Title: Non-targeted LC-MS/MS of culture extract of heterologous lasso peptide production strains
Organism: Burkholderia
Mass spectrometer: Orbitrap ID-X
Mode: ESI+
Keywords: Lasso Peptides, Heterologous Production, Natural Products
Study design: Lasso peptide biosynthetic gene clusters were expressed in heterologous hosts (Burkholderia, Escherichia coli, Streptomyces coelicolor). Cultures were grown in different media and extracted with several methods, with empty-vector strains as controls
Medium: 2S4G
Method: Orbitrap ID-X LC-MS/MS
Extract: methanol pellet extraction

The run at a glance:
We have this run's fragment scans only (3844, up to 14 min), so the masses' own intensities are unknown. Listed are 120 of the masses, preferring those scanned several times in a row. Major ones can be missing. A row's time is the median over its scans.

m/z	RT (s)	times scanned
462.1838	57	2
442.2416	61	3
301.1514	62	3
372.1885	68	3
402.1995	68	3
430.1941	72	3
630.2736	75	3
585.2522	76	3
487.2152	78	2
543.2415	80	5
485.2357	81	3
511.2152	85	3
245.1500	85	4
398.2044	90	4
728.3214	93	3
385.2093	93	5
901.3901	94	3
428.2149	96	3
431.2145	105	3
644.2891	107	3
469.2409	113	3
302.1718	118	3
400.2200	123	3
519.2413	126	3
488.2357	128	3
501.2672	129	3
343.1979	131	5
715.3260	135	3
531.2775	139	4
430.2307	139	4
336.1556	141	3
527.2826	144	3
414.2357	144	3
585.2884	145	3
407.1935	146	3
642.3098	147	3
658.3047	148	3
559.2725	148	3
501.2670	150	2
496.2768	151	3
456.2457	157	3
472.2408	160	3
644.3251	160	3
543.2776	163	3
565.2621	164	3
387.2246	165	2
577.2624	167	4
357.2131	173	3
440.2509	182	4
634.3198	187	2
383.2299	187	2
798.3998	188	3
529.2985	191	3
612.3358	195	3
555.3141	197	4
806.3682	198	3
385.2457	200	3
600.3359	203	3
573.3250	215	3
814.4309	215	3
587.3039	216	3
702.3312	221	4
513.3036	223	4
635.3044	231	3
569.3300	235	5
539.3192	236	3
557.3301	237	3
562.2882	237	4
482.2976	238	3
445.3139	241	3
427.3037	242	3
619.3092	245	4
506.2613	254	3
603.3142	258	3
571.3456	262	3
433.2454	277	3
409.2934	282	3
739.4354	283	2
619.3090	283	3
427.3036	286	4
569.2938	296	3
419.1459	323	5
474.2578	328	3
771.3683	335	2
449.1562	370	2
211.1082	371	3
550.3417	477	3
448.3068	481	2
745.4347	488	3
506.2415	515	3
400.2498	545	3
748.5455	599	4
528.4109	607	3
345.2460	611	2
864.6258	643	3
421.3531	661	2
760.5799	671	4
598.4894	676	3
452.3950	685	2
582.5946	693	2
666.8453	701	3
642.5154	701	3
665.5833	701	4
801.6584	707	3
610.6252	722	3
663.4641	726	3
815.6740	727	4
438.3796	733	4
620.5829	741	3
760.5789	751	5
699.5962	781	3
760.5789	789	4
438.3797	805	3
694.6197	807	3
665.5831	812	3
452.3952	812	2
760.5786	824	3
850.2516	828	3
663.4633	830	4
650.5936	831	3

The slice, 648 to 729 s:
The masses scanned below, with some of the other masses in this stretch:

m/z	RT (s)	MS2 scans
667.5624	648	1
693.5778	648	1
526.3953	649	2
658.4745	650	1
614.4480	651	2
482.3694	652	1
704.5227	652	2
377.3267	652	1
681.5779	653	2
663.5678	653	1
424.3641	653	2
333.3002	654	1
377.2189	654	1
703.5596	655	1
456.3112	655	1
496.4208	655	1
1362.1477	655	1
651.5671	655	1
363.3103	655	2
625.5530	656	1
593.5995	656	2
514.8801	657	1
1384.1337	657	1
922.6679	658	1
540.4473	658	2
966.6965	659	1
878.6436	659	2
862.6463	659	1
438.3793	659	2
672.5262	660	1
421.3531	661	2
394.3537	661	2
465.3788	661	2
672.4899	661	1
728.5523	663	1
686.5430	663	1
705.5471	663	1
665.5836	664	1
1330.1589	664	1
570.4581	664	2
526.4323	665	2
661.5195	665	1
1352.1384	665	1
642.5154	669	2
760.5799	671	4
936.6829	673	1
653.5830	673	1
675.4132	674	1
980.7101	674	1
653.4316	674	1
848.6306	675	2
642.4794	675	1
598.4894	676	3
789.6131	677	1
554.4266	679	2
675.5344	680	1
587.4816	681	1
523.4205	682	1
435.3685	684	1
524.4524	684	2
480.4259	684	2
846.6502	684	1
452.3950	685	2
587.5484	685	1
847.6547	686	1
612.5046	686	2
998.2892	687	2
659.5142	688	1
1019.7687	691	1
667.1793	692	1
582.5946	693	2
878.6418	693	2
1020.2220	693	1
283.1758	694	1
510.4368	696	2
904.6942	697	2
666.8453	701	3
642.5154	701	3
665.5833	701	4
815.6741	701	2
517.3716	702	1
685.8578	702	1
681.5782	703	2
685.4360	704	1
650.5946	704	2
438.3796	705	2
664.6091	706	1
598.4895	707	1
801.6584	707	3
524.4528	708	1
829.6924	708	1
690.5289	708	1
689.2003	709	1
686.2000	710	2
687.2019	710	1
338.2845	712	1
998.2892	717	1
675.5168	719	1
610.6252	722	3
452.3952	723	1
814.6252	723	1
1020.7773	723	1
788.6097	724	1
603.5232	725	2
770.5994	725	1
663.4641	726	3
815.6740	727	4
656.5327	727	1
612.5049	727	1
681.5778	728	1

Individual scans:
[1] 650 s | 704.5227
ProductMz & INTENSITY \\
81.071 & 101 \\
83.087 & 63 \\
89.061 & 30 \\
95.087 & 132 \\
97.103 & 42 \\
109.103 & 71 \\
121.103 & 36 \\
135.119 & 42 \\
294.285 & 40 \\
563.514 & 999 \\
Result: The ion is C38H75NO8P+. Estimated probability 0.91.
Annotated peaks: 563.514 C33H72O4P+

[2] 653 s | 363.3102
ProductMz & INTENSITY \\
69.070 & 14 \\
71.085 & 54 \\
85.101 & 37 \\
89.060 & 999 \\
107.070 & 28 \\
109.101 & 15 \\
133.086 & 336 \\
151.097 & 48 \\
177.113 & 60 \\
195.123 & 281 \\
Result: Likely formula C20H42O5 ([M+H]+, ion C20H43O5+). Estimated probability 0.98.
Annotated peaks: 71.085 C5H11+; 151.097 C6H15O4+; 195.123 C8H19O5+

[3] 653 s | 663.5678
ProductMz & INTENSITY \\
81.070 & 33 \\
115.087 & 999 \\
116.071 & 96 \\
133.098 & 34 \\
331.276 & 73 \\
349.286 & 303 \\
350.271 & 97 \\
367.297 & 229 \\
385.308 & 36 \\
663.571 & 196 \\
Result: [M+H]+ of C40H74N2O5; a weak lead is CCCCCCC=CC(CCCCCCC(=O)NC(CCCN)C(=O)O)OC(=O)CCCCCCCC=CCCCCCCCCC or something close to it. Estimated probability 0.52.
Possible structures for C40H74N2O5 [M+H]+ (probability): CCCCCCC=CC(CCCCCCC(=O)NC(CCCN)C(=O)O)OC(=O)CCCCCCCC=CCCCCCCCCC 0.41; CCCC=CCC=CCCCCCCCC(=O)OC(CCCCCCCCCC)CCCCCCCC(=O)NC(CCCN)C(=O)O 0.03; CCCCCCC=CCC=CCCCCCCCCCC(=O)OC(CCCCCC)CCCCCCC(=O)NC(CCCN)C(=O)O 0.03; none of these 0.53
Annotated peaks: 115.087 C5H11N2O+; 116.071 C5H10NO2+; 663.571 C40H75N2O5+ precursor

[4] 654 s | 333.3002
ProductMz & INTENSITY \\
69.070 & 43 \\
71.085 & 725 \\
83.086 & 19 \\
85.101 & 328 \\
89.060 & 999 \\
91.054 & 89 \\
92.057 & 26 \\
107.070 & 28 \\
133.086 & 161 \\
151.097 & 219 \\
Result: [M+H]+ of C19H40O4; a weak lead is 2-[2-(2-tridecoxyethoxy)ethoxy]ethanol, CCCCCCCCCCCCCOCCOCCOCCO or something close to it. Estimated probability 0.62. Likely class: Organooxygen compounds.
Annotated peaks: 69.070 C5H9+; 71.085 C5H11+; 85.101 C6H13+; 91.054 C7H7+; 151.097 C6H15O4+

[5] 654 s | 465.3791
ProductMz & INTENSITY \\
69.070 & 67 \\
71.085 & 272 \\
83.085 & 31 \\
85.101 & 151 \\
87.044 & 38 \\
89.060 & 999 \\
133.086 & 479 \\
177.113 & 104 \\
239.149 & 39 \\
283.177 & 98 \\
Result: Likely formula C25H52O7 ([M+H]+, ion C25H53O7+). Estimated probability 0.96.
Annotated peaks: 69.070 C5H9+; 71.085 C5H11+; 85.101 C6H13+

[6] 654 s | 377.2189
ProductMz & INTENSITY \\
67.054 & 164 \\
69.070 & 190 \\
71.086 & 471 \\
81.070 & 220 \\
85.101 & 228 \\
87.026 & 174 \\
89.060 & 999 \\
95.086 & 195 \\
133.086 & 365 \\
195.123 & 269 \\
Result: Best ion formula, uncertain: C18H33O8+. A better scan would help confirm this. Estimated probability 0.67.
Annotated peaks: 67.054 C5H7+; 69.070 C5H9+; 71.086 C5H11+; 81.070 C6H9+; 85.101 C6H13+; 89.060 C4H9O2+; 95.086 C7H11+; 133.086 C6H13O3+; 195.123 C8H19O5+

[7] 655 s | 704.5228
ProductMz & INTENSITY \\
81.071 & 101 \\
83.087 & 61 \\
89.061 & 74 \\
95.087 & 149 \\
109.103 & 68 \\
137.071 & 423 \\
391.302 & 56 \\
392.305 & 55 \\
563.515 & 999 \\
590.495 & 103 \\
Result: The ion is C38H75NO8P+. Estimated probability 0.91. Likely class: Glycerophospholipids.
Annotated peaks: 563.515 C33H72O4P+

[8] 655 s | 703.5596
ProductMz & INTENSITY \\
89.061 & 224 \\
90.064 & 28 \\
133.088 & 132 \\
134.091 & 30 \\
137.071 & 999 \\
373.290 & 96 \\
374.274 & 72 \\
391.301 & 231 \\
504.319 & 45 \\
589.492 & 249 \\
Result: [M+Na]+ of C40H76N2O6; a weak lead is CCCCCCCCCCCCCC(CC(=O)NC(CCCN)C(=O)O)OC(=O)CC(O)CCCCCCCC1CC1CCCCCC or something close to it. This ion alone may not settle the call. Estimated probability 0.52.
Annotated peaks: 137.071 C7H9N2O+; 373.290 C28H37+

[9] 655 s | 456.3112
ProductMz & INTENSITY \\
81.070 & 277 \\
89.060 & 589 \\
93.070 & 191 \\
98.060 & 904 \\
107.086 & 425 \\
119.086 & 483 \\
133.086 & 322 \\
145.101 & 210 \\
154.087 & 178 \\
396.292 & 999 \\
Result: Best ion formula, uncertain: C28H42NO4+. Estimated probability 0.61.
Annotated peaks: 81.070 C6H9+; 93.070 C7H9+; 98.060 C5H8NO+; 107.086 C8H11+; 119.086 C9H11+; 145.101 C11H13+; 154.087 C8H12NO2+

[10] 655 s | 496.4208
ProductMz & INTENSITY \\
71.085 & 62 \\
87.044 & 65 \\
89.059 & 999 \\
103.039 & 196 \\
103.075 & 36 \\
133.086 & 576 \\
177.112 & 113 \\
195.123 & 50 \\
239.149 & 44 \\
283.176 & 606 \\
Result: Likely formula C26H54O7 ([M+NH4]+, ion C26H58NO7+). Estimated probability 0.91. Likely class: Organooxygen compounds.
Annotated peaks: 71.085 C5H11+; 87.044 C4H7O2+; 103.039 C4H7O3+; 195.123 C8H19O5+; 239.149 C10H23O6+; 283.176 C12H27O7+

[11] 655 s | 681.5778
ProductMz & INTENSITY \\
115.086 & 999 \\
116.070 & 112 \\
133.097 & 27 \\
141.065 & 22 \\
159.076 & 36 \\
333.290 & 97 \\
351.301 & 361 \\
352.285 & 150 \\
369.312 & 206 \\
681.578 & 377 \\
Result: Comes out with scan 8, and the two masses fit one molecule, C40H76N2O6, as [M+Na]+ there and [M+H]+ here. [M+H]+ of C40H76N2O6; a weak lead is CCCCCCCCCCCCCC(CC(=O)NC(CCCN)C(=O)O)OC(=O)CC(O)CCCCCCCC1CC1CCCCCC or something close to it. Estimated probability 0.52. Likely class: Carboxylic acids and derivatives.
Annotated peaks: 115.086 C5H11N2O+; 116.070 C5H10NO2+; 333.290 C21H37N2O+; 351.301 C21H39N2O2+; 352.285 C21H38NO3+; 369.312 C21H41N2O3+; 681.578 C40H77N2O6+ precursor

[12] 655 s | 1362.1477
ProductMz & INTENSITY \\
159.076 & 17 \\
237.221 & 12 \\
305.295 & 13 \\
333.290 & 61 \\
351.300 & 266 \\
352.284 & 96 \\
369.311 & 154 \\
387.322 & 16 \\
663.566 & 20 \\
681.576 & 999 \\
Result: Comes out with scan 8, and together they fit one molecule, C40H76N2O6, as [M+Na]+ there and [2M+H]+ here. That would make the ion C80H153N4O12+.

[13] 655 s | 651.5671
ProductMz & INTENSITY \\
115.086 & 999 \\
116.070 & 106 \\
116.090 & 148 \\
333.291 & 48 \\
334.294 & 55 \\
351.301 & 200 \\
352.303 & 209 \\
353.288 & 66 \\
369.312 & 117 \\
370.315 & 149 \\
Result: Likely formula C39H74N2O5 ([M+H]+, ion C39H75N2O5+). Estimated probability 0.94. Likely class: Carboxylic acids and derivatives.
Possible structures for C39H74N2O5 [M+H]+ (probability): CCCCCCCCC=CCCCCCCCC(=O)OC(CCCCCCCCCCCCC)CC(=O)NC(CCCN)C(=O)O (in silico) 0.09; CCCCCCCCC=CCCCCCCCC(=O)OC(CCCCCCCC)CCCCCCC(=O)NC(CCCN)C(=O)O 0.07; none of these 0.84
Annotated peaks: 115.086 C5H11N2O+; 116.070 C5H10NO2+; 333.291 C21H37N2O+; 334.294 C18H40NO4+; 351.301 C21H39N2O2+; 369.312 C21H41N2O3+

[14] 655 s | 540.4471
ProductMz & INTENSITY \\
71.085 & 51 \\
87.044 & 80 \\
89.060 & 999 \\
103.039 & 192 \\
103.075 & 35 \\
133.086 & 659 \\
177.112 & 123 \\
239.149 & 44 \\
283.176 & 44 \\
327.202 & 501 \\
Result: [M+NH4]+ of C28H58O8; a weak lead is CCCCCCCCCCCCCCOCCOCCOCCOCCOCCOCCOCCO or something close to it. Estimated probability 0.60. Likely class: Organooxygen compounds.
Annotated peaks: 71.085 C5H11+; 87.044 C4H7O2+; 103.039 C4H7O3+; 239.149 C10H23O6+; 283.176 C12H27O7+; 327.202 C14H31O8+

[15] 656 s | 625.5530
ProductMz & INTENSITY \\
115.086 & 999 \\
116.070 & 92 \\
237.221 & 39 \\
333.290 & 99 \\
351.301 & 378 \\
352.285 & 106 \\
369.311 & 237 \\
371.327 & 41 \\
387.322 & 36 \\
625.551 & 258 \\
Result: The ion is C37H73N2O5+. Estimated probability 1.00.
Annotated peaks: 115.086 C5H11N2O+; 116.070 C5H10NO2+; 333.290 C21H37N2O+; 351.301 C21H39N2O2+; 352.285 C21H38NO3+; 369.311 C21H41N2O3+; 371.327 C21H43N2O3+; 625.551 C37H73N2O5+ precursor

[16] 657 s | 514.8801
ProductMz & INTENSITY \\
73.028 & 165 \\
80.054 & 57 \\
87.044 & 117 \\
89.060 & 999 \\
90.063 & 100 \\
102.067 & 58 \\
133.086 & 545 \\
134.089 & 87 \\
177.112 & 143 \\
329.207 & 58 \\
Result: Fragments with one fitting formula: 133.086 C6H13O3+, 89.060 C4H9O2+, 87.044 C4H7O2+, 73.028 C3H5O2+. Commonly read as 133.086 (polyethylene glycol unit), 89.060 (polyethylene glycol unit), though other structures fit.

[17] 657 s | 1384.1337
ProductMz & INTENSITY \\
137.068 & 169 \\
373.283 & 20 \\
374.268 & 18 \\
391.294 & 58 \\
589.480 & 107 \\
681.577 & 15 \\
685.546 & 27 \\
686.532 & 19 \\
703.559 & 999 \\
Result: Comes out with scan 8, and together they fit one molecule, C40H76N2O6, as [M+Na]+ there and [2M+Na]+ here. The ion is then C80H152N4NaO12+.

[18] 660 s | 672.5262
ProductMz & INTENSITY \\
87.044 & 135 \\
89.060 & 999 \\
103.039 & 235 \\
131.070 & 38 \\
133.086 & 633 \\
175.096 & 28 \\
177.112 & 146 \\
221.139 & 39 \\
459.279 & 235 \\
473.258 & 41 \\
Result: Likely formula C34H70O11 ([M+NH4]+, ion C34H74NO11+). Estimated probability 0.92. Likely class: Organooxygen compounds.
Possible structures for C34H70O11 [M+NH4]+ (probability): CCCCCCCCCCCCCCOCCOCCOCCOCCOCCOCCOCCOCCOCCOCCO 0.28; CCCCCCCCCCCCC(C)OCCOCCOCCOCCOCCOCCOCCOCCOCCOCCO (in silico) 0.05; none of these 0.67
Annotated peaks: 87.044 C4H7O2+; 89.060 C4H9O2+; 103.039 C4H7O3+; 133.086 C6H13O3+; 177.112 C8H17O4+; 459.279 C20H43O11+

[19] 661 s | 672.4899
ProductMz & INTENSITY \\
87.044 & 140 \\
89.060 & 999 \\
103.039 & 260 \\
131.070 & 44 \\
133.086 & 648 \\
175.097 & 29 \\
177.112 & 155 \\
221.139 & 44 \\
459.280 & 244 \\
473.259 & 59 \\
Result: Likely formula C33H66O12 ([M+NH4]+, ion C33H70NO12+). Estimated probability 0.98.
Possible structures for C33H66O12 [M+NH4]+ (probability): CCCCCCCCCCCCC(=O)OCCOCCOCCOCCOCCOCCOCCOCCOCCOCCO (in silico) 0.09; CCCCCCCCCCCCCOC(=O)COCCOCCOCCOCCOCCOCCOCCOCCOCCO (in silico) 0.04; none of these 0.87
Annotated peaks: 87.044 C4H7O2+; 89.060 C4H9O2+; 103.039 C4H7O3+; 131.070 C6H11O3+; 133.086 C6H13O3+; 177.112 C8H17O4+; 221.139 C10H21O5+; 459.280 C20H43O11+; 473.259 C20H41O12+

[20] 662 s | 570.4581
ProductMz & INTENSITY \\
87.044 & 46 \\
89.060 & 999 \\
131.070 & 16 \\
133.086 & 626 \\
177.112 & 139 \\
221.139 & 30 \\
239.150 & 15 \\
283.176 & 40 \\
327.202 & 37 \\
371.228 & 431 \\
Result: Likely formula C29H60O9 ([M+NH4]+, ion C29H64NO9+). Estimated probability 0.96. Likely class: Organooxygen compounds.
Possible structures for C29H60O9 [M+NH4]+ (probability): CCCCCCCCCCCC(C)OCCOCCOCCOCCOCCOCCOCCOCCO 0.26; CCCCCCCCCCCCCOCCOCCOCCOCCOCCOCCOCCOCCO 0.14; CCCCCCCCCCC(CC)OCCOCCOCCOCCOCCOCCOCCOCCO (in silico) 0.04; CCCCCCC(CCCCCC)OCCOCCOCCOCCOCCOCCOCCOCCO (in silico) 0.03; none of these 0.53
Annotated peaks: 87.044 C4H7O2+; 89.060 C4H9O2+; 133.086 C6H13O3+; 177.112 C8H17O4+; 283.176 C12H27O7+; 371.228 C16H35O9+

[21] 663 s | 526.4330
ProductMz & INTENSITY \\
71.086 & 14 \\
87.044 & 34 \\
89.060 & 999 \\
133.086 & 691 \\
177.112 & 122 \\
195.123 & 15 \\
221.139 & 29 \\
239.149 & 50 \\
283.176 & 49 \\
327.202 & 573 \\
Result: Likely formula C27H56O8 ([M+NH4]+, ion C27H60NO8+). Estimated probability 0.99.
Possible structures for C27H56O8 [M+NH4]+ (probability): CCCCCCCCCCCCCOCCOCCOCCOCCOCCOCCOCCO 0.19; CCCCCCCCCCCC(C)OCCOCCOCCOCCOCCOCCOCCO (in silico) 0.10; none of these 0.71
Annotated peaks: 239.149 C10H23O6+; 283.176 C12H27O7+; 327.202 C14H31O8+

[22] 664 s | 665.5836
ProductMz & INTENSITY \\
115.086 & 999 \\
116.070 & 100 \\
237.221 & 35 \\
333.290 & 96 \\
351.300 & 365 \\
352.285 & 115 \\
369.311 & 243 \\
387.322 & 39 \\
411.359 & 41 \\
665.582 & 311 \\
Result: The ion is C40H77N2O5+. Estimated probability 0.94.
Annotated peaks: 115.086 C5H11N2O+; 116.070 C5H10NO2+; 333.290 C21H37N2O+; 351.300 C21H39N2O2+; 352.285 C21H38NO3+; 369.311 C21H41N2O3+; 411.359 C24H47N2O3+; 665.582 C40H77N2O5+ precursor

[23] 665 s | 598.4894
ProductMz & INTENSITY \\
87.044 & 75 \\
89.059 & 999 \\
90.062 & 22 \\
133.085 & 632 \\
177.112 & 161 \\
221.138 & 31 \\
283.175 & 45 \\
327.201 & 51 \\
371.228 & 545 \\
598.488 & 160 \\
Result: Likely formula C31H64O9 ([M+NH4]+, ion C31H68NO9+). Estimated probability 0.93.
Possible structures for C31H64O9 [M+NH4]+ (probability): CCCCCCCCCCCCCCCOCCOCCOCCOCCOCCOCCOCCOCCO 0.26; CCCCCCCCCCCCCC(C)OCCOCCOCCOCCOCCOCCOCCOCCO (in silico) 0.05; CC(C)CCCC(C)CCCC(C)CCOCCOCCOCCOCCOCCOCCOCCOCCO 0.04; none of these 0.65
Annotated peaks: 87.044 C4H7O2+; 283.175 C12H27O7+; 327.201 C14H31O8+; 371.228 C16H35O9+; 598.488 C31H68NO9+ precursor

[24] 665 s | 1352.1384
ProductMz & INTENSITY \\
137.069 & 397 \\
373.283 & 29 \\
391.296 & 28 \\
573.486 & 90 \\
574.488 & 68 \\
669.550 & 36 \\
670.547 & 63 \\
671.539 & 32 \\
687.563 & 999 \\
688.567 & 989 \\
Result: The ion is C80H152N4NaO10+. This ion alone may not settle the call. Much of the strong signal is not assigned to this ion.

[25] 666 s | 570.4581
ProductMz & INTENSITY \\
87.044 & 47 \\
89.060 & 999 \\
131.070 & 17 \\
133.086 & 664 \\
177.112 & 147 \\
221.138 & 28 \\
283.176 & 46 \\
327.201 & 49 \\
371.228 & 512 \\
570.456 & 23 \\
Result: Likely formula C29H60O9 ([M+NH4]+, ion C29H64NO9+). Estimated probability 0.96. Likely class: Organooxygen compounds.
Possible structures for C29H60O9 [M+NH4]+ (probability): CCCCCCCCCCCC(C)OCCOCCOCCOCCOCCOCCOCCOCCO 0.26; CCCCCCCCCCCCCOCCOCCOCCOCCOCCOCCOCCOCCO 0.14; CCCCCCCCCCC(CC)OCCOCCOCCOCCOCCOCCOCCOCCO (in silico) 0.04; CCCCCCC(CCCCCC)OCCOCCOCCOCCOCCOCCOCCOCCO (in silico) 0.03; none of these 0.53
Annotated peaks: 87.044 C4H7O2+; 89.060 C4H9O2+; 133.086 C6H13O3+; 177.112 C8H17O4+; 283.176 C12H27O7+; 327.201 C14H31O8+; 371.228 C16H35O9+; 570.456 C29H64NO9+ precursor

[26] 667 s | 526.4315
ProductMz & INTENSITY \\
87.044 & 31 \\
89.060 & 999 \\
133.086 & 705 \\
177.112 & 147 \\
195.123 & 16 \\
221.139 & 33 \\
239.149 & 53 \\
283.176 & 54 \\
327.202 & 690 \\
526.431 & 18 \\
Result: Likely formula C27H56O8 ([M+NH4]+, ion C27H60NO8+). Estimated probability 0.99. Likely class: Organooxygen compounds.
Possible structures for C27H56O8 [M+NH4]+ (probability): CCCCCCCCCCCCCOCCOCCOCCOCCOCCOCCOCCO 0.19; CCCCCCCCCCCC(C)OCCOCCOCCOCCOCCOCCOCCO (in silico) 0.10; none of these 0.71
Annotated peaks: 239.149 C10H23O6+; 283.176 C12H27O7+; 327.202 C14H31O8+; 526.431 C27H60NO8+ precursor

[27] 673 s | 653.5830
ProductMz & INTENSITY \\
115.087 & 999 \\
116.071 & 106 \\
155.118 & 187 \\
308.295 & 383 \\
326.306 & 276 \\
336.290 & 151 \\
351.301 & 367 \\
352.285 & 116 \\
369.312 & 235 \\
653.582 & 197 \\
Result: Best ion formula, uncertain: C39H77N2O5+. Estimated probability 0.83. Likely class: Carboxylic acids and derivatives.
Possible structures for C39H76N2O5 [M+H]+ (probability): CCCCCCCCCCCCCCCCCC(=O)OC(CCCCCCCC)CCCCCCC(=O)NC(CCCN)C(=O)O 0.20; 5-amino-2-(9-decanoyloxytetracosanoylamino)pentanoic acid, CCCCCCCCCCCCCCCC(CCCCCCCC(=O)NC(CCCN)C(=O)O)OC(=O)CCCCCCCCC 0.03; none of these 0.77
Annotated peaks: 115.087 C5H11N2O+; 116.071 C5H10NO2+; 155.118 C8H15N2O+; 308.295 C20H38NO+; 326.306 C20H40NO2+; 336.290 C21H38NO2+; 351.301 C21H39N2O2+; 352.285 C21H38NO3+; 369.312 C21H41N2O3+; 653.582 C39H77N2O5+ precursor

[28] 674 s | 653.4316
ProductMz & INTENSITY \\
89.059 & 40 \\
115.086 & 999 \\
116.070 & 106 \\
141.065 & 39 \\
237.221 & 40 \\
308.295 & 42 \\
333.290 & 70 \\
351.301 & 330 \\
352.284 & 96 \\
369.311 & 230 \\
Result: Ranked ion formulas (unconfirmed): C42H57N2O4+, score 0.18. Fragments with one fitting formula: 116.070 C5H10NO2+, 115.086 C5H11N2O+.

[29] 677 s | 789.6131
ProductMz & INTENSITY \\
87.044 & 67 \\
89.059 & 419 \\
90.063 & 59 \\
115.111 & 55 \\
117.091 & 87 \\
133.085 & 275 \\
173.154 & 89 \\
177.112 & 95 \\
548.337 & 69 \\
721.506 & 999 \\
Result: Best ion formula, uncertain: C40H86NO13+. What was isolated is the M+1 isotope of that ion.

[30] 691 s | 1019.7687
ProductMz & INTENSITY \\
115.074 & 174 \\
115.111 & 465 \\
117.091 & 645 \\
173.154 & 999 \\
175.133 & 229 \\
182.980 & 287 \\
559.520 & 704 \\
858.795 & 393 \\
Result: Fragments with one fitting formula: 173.154 C10H21O2+, 117.091 C6H13O2+.

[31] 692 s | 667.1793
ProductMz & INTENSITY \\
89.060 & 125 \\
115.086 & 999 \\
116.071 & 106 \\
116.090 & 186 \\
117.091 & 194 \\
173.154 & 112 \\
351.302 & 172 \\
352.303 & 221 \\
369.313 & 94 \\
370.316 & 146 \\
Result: Fragments with one fitting formula: 173.154 C10H21O2+, 117.091 C6H13O2+, 116.071 C5H10NO2+, 115.086 C5H11N2O+, 89.060 C4H9O2+.

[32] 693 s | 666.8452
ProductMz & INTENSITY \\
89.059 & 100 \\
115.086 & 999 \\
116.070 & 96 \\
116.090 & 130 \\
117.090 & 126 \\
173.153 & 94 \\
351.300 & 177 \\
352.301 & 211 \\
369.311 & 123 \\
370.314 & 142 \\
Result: Fragments with one fitting formula: 116.070 C5H10NO2+, 115.086 C5H11N2O+, 89.059 C4H9O2+.

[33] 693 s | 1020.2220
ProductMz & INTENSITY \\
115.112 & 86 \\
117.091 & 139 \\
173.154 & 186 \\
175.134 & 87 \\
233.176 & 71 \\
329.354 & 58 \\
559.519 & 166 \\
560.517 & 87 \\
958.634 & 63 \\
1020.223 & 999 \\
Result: Fragments with one fitting formula: 173.154 C10H21O2+, 117.091 C6H13O2+, 115.112 C7H15O+.

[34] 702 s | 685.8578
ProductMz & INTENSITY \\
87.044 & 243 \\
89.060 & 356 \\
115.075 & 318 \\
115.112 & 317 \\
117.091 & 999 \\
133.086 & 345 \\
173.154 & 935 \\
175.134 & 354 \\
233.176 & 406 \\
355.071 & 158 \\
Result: Fragments with one fitting formula: 173.154 C10H21O2+, 133.086 C6H13O3+, 117.091 C6H13O2+, 115.112 C7H15O+, 115.075 C6H11O2+, 89.060 C4H9O2+, 87.044 C4H7O2+. Commonly read as 133.086 (polyethylene glycol unit), 89.060 (polyethylene glycol unit), though other structures fit.

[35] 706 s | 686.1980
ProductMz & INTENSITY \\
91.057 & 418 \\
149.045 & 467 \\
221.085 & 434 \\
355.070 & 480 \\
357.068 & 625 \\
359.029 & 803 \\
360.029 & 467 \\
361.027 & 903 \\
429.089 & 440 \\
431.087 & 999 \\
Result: Not annotated.

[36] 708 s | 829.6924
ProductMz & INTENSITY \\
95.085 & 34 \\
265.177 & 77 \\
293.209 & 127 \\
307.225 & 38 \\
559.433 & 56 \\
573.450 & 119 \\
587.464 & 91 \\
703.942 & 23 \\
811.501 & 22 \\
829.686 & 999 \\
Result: Best ion formula, uncertain: C50H94NaO7+. Estimated probability 0.53.
Annotated peaks: 95.085 C7H11+; 265.177 C14H26NaO3+; 293.209 C16H30NaO3+; 307.225 C17H32NaO3+; 559.433 C33H60NaO5+; 573.450 C34H62NaO5+; 587.464 C35H64NaO5+; 829.686 C50H94NaO7+ precursor

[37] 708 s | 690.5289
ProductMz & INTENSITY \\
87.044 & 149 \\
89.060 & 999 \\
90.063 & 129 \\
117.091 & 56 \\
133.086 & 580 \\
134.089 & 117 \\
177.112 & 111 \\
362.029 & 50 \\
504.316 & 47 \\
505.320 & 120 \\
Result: Fragments with one fitting formula: 133.086 C6H13O3+, 117.091 C6H13O2+, 89.060 C4H9O2+, 87.044 C4H7O2+. Commonly read as 133.086 (polyethylene glycol unit), 89.060 (polyethylene glycol unit), though other structures fit.

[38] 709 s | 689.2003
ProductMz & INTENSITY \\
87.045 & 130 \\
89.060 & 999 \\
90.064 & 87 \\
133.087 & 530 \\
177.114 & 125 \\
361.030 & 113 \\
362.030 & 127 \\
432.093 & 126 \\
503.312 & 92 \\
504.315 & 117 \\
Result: Fragments with one fitting formula: 89.060 C4H9O2+, 87.045 C4H7O2+. Commonly read as 89.060 (polyethylene glycol unit), though other structures fit.

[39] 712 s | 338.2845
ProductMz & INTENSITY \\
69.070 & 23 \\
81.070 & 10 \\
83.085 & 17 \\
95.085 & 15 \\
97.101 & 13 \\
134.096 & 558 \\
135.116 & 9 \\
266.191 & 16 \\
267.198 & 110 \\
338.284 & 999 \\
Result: The ion is C24H36N+. Estimated probability 1.00. Likely class: Benzene and substituted derivatives.
Annotated peaks: 69.070 C5H9+; 134.096 C9H12N+; 267.198 C19H25N+•; 338.284 C24H36N+ precursor

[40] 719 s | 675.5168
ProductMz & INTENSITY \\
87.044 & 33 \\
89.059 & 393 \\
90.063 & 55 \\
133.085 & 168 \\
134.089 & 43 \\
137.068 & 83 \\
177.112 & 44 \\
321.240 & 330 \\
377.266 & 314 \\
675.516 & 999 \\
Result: Best ion formula, uncertain: C39H72NaO7+.
Annotated peaks: 87.044 C4H7O2+; 321.240 C18H34NaO3+; 377.266 C21H38NaO4+; 675.516 C39H72NaO7+ precursor

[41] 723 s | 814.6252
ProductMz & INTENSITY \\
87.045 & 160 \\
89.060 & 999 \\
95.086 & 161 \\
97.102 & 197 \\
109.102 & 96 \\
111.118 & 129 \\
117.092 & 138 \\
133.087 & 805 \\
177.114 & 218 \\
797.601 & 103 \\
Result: The ion is C42H88NO13+. Estimated probability 0.97.
Annotated peaks: 87.045 C4H7O2+; 89.060 C4H9O2+; 95.086 C7H11+; 97.102 C7H13+; 109.102 C8H13+; 111.118 C8H15+; 117.092 C6H13O2+; 133.087 C6H13O3+; 177.114 C11H15NO+•; 797.601 C42H85O13+ loss of NH3

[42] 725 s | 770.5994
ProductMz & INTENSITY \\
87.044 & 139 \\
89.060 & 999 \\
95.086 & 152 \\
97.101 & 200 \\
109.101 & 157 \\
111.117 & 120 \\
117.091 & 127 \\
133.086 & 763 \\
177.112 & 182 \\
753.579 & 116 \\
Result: Likely formula C40H80O12 ([M+NH4]+, ion C40H84NO12+). Estimated probability 0.94. Likely class: Organooxygen compounds.
Possible structures for C40H80O12 [M+NH4]+ (probability): CCCCCCCCC=CCCCCCCCCOCCOCCOCCOCCOCCOCCOCCOCCOCCOCCOCCO (in silico) 0.20; none of these 0.80
Annotated peaks: 87.044 C4H7O2+; 89.060 C4H9O2+; 95.086 C7H11+; 97.101 C7H13+; 109.101 C8H13+; 111.117 C8H15+; 117.091 C6H13O2+; 133.086 C6H13O3+; 177.112 C8H17O4+

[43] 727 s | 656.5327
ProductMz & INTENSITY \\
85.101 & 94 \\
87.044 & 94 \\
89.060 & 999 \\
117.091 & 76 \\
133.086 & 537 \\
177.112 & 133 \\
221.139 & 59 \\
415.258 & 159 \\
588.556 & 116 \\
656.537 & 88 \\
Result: Likely formula C34H70O10 ([M+NH4]+, ion C34H74NO10+). Estimated probability 0.79.
Possible structures for C34H70O10 [M+NH4]+ (probability): CCCCCCCCCCCCCCCCOCCOCCOCCOCCOCCOCCOCCOCCOCCO 0.24; none of these 0.76
Annotated peaks: 85.101 C6H13+; 87.044 C4H7O2+; 117.091 C6H13O2+; 656.537 C34H74NO10+ precursor

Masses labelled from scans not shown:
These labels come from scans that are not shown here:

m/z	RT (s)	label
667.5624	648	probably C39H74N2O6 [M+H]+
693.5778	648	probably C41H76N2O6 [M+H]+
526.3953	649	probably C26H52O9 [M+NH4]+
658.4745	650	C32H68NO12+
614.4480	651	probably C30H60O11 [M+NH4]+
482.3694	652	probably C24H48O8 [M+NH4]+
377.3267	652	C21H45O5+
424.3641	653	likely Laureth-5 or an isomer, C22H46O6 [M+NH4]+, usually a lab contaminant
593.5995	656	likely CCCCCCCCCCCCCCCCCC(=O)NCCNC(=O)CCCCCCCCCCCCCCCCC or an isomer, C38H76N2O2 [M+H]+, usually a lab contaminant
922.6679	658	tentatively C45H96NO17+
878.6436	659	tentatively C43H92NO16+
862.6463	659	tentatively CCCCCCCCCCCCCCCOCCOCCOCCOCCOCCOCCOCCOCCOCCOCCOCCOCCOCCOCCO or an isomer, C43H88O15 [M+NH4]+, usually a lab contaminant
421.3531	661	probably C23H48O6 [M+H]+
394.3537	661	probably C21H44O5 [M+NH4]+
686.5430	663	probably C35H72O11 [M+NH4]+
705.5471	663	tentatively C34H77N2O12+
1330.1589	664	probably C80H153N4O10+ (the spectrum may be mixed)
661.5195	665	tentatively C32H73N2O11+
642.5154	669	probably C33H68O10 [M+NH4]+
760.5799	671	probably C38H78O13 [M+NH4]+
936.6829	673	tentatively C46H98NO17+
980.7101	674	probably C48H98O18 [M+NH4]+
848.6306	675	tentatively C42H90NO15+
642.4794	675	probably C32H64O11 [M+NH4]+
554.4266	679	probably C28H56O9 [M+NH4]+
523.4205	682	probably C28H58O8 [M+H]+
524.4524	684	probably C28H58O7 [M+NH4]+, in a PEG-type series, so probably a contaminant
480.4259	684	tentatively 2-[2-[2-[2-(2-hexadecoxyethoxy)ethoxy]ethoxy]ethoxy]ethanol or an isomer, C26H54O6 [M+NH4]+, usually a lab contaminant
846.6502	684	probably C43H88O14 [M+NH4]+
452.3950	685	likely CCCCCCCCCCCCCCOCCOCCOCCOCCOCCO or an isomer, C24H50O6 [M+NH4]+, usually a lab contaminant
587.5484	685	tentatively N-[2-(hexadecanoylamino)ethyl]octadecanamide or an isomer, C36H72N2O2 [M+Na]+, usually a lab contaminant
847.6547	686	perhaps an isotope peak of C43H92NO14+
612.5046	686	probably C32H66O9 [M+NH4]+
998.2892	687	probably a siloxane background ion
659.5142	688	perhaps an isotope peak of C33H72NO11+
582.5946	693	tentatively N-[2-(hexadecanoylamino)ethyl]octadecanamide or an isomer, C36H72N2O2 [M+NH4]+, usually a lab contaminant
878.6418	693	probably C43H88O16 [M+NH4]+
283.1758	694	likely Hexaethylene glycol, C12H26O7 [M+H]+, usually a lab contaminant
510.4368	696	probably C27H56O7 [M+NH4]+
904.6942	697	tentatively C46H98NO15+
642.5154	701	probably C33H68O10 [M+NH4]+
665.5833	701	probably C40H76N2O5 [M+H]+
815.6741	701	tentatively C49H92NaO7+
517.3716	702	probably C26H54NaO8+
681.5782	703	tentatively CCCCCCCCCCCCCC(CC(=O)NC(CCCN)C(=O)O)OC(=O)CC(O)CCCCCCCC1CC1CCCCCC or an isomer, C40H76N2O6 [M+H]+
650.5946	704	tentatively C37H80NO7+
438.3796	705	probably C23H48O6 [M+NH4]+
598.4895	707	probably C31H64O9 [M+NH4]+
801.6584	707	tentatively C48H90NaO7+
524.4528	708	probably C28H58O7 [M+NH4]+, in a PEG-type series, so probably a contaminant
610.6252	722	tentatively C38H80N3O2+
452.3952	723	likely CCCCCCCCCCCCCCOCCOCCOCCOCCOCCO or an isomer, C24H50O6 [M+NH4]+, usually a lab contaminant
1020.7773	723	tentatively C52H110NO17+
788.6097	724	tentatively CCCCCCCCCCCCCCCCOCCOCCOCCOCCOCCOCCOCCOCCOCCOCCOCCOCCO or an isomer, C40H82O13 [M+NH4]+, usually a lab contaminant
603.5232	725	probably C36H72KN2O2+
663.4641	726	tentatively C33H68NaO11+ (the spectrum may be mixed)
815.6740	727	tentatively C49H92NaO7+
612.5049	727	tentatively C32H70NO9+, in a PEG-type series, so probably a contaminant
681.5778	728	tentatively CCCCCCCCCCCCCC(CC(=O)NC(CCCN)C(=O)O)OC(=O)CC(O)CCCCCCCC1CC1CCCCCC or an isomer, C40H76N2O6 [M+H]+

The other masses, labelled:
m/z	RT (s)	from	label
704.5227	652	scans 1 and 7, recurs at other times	C38H75NO8P+ (perhaps background, or a peak's tail)
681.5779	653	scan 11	tentatively CCCCCCCCCCCCCC(CC(=O)NC(CCCN)C(=O)O)OC(=O)CC(O)CCCCCCCC1CC1CCCCCC or an isomer, C40H76N2O6 [M+H]+
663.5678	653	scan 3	tentatively CCCCCCC=CC(CCCCCCC(=O)NC(CCCN)C(=O)O)OC(=O)CCCCCCCC=CCCCCCCCCC or an isomer, C40H74N2O5 [M+H]+
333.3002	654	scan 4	tentatively 2-[2-(2-tridecoxyethoxy)ethoxy]ethanol or an isomer, C19H40O4 [M+H]+, usually a lab contaminant
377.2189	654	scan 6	tentatively C18H33O8+
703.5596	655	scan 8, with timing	probably [M+Na]+ of the molecule that gives 681.5779 (C40H76N2O6)
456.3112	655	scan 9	tentatively C28H42NO4+
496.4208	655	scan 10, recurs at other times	probably C26H54O7 [M+NH4]+ (perhaps background, or a peak's tail)
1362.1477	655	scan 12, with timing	probably [2M+H]+ of the molecule that gives 681.5779 (C40H76N2O6)
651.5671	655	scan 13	probably C39H74N2O5 [M+H]+
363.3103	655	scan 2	probably C20H42O5 [M+H]+
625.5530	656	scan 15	C37H73N2O5+
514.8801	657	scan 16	unknown
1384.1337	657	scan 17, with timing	probably [2M+Na]+ of the molecule that gives 681.5779 (C40H76N2O6)
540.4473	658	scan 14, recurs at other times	tentatively CCCCCCCCCCCCCCOCCOCCOCCOCCOCCOCCOCCO or an isomer, C28H58O8 [M+NH4]+, usually a lab contaminant (perhaps background, or a peak's tail)
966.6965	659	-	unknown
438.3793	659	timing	probably [M+NH4]+ of the molecule that gives 421.3531 (C23H48O6)
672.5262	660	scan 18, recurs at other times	probably C34H70O11 [M+NH4]+ (perhaps background, or a peak's tail)
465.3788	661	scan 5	probably C25H52O7 [M+H]+
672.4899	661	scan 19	probably C33H66O12 [M+NH4]+
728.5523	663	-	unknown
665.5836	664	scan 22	C40H77N2O5+
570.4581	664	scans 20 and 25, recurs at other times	probably C29H60O9 [M+NH4]+ (perhaps background, or a peak's tail)
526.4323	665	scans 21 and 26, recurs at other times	probably C27H56O8 [M+NH4]+ (perhaps background, or a peak's tail)
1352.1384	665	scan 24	probably C80H152N4NaO10+ (the spectrum may be mixed)
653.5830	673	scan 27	tentatively C39H77N2O5+
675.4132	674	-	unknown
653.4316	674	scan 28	unknown
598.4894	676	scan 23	probably C31H64O9 [M+NH4]+
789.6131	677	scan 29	perhaps an isotope peak of C40H86NO13+
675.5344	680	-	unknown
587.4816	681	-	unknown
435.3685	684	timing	probably [M+H]+ of the molecule that gives 452.3950 (likely CCCCCCCCCCCCCCOCCOCCOCCOCCOCCO or an isomer), usually a lab contaminant
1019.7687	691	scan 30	unknown
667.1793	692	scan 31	unknown
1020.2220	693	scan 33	unknown
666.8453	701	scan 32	unknown
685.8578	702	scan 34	unknown
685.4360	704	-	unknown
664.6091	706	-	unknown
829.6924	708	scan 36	tentatively C50H94NaO7+
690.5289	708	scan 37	unknown
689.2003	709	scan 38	unknown
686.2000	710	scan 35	unknown
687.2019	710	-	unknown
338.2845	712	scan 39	C24H36N+
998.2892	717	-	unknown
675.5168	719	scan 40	tentatively C39H72NaO7+
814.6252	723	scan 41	C42H88NO13+
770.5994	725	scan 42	probably C40H80O12 [M+NH4]+
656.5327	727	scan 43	probably C34H70O10 [M+NH4]+, in a PEG-type series, so probably a contaminant

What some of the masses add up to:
- At 653 s, 4 masses probably come from one molecule, tentatively CCCCCCCCCCCCCC(CC(=O)NC(CCCN)C(=O)O)OC(=O)CC(O)CCCCCCCC1CC1CCCCCC or an isomer (C40H76N2O6): 681.5779 [M+H]+, 703.5596 [M+Na]+, 1362.1477 [2M+H]+ and 1384.1337 [2M+Na]+.
- At 661 s, 2 masses probably come from one molecule, C23H48O6: 421.3531 [M+H]+ and 438.3793 [M+NH4]+.
- At 685 s, 2 masses probably come from one molecule, likely CCCCCCCCCCCCCCOCCOCCOCCOCCOCCO or an isomer (C24H50O6), usually a lab contaminant: 452.3950 [M+NH4]+ and 435.3685 [M+H]+.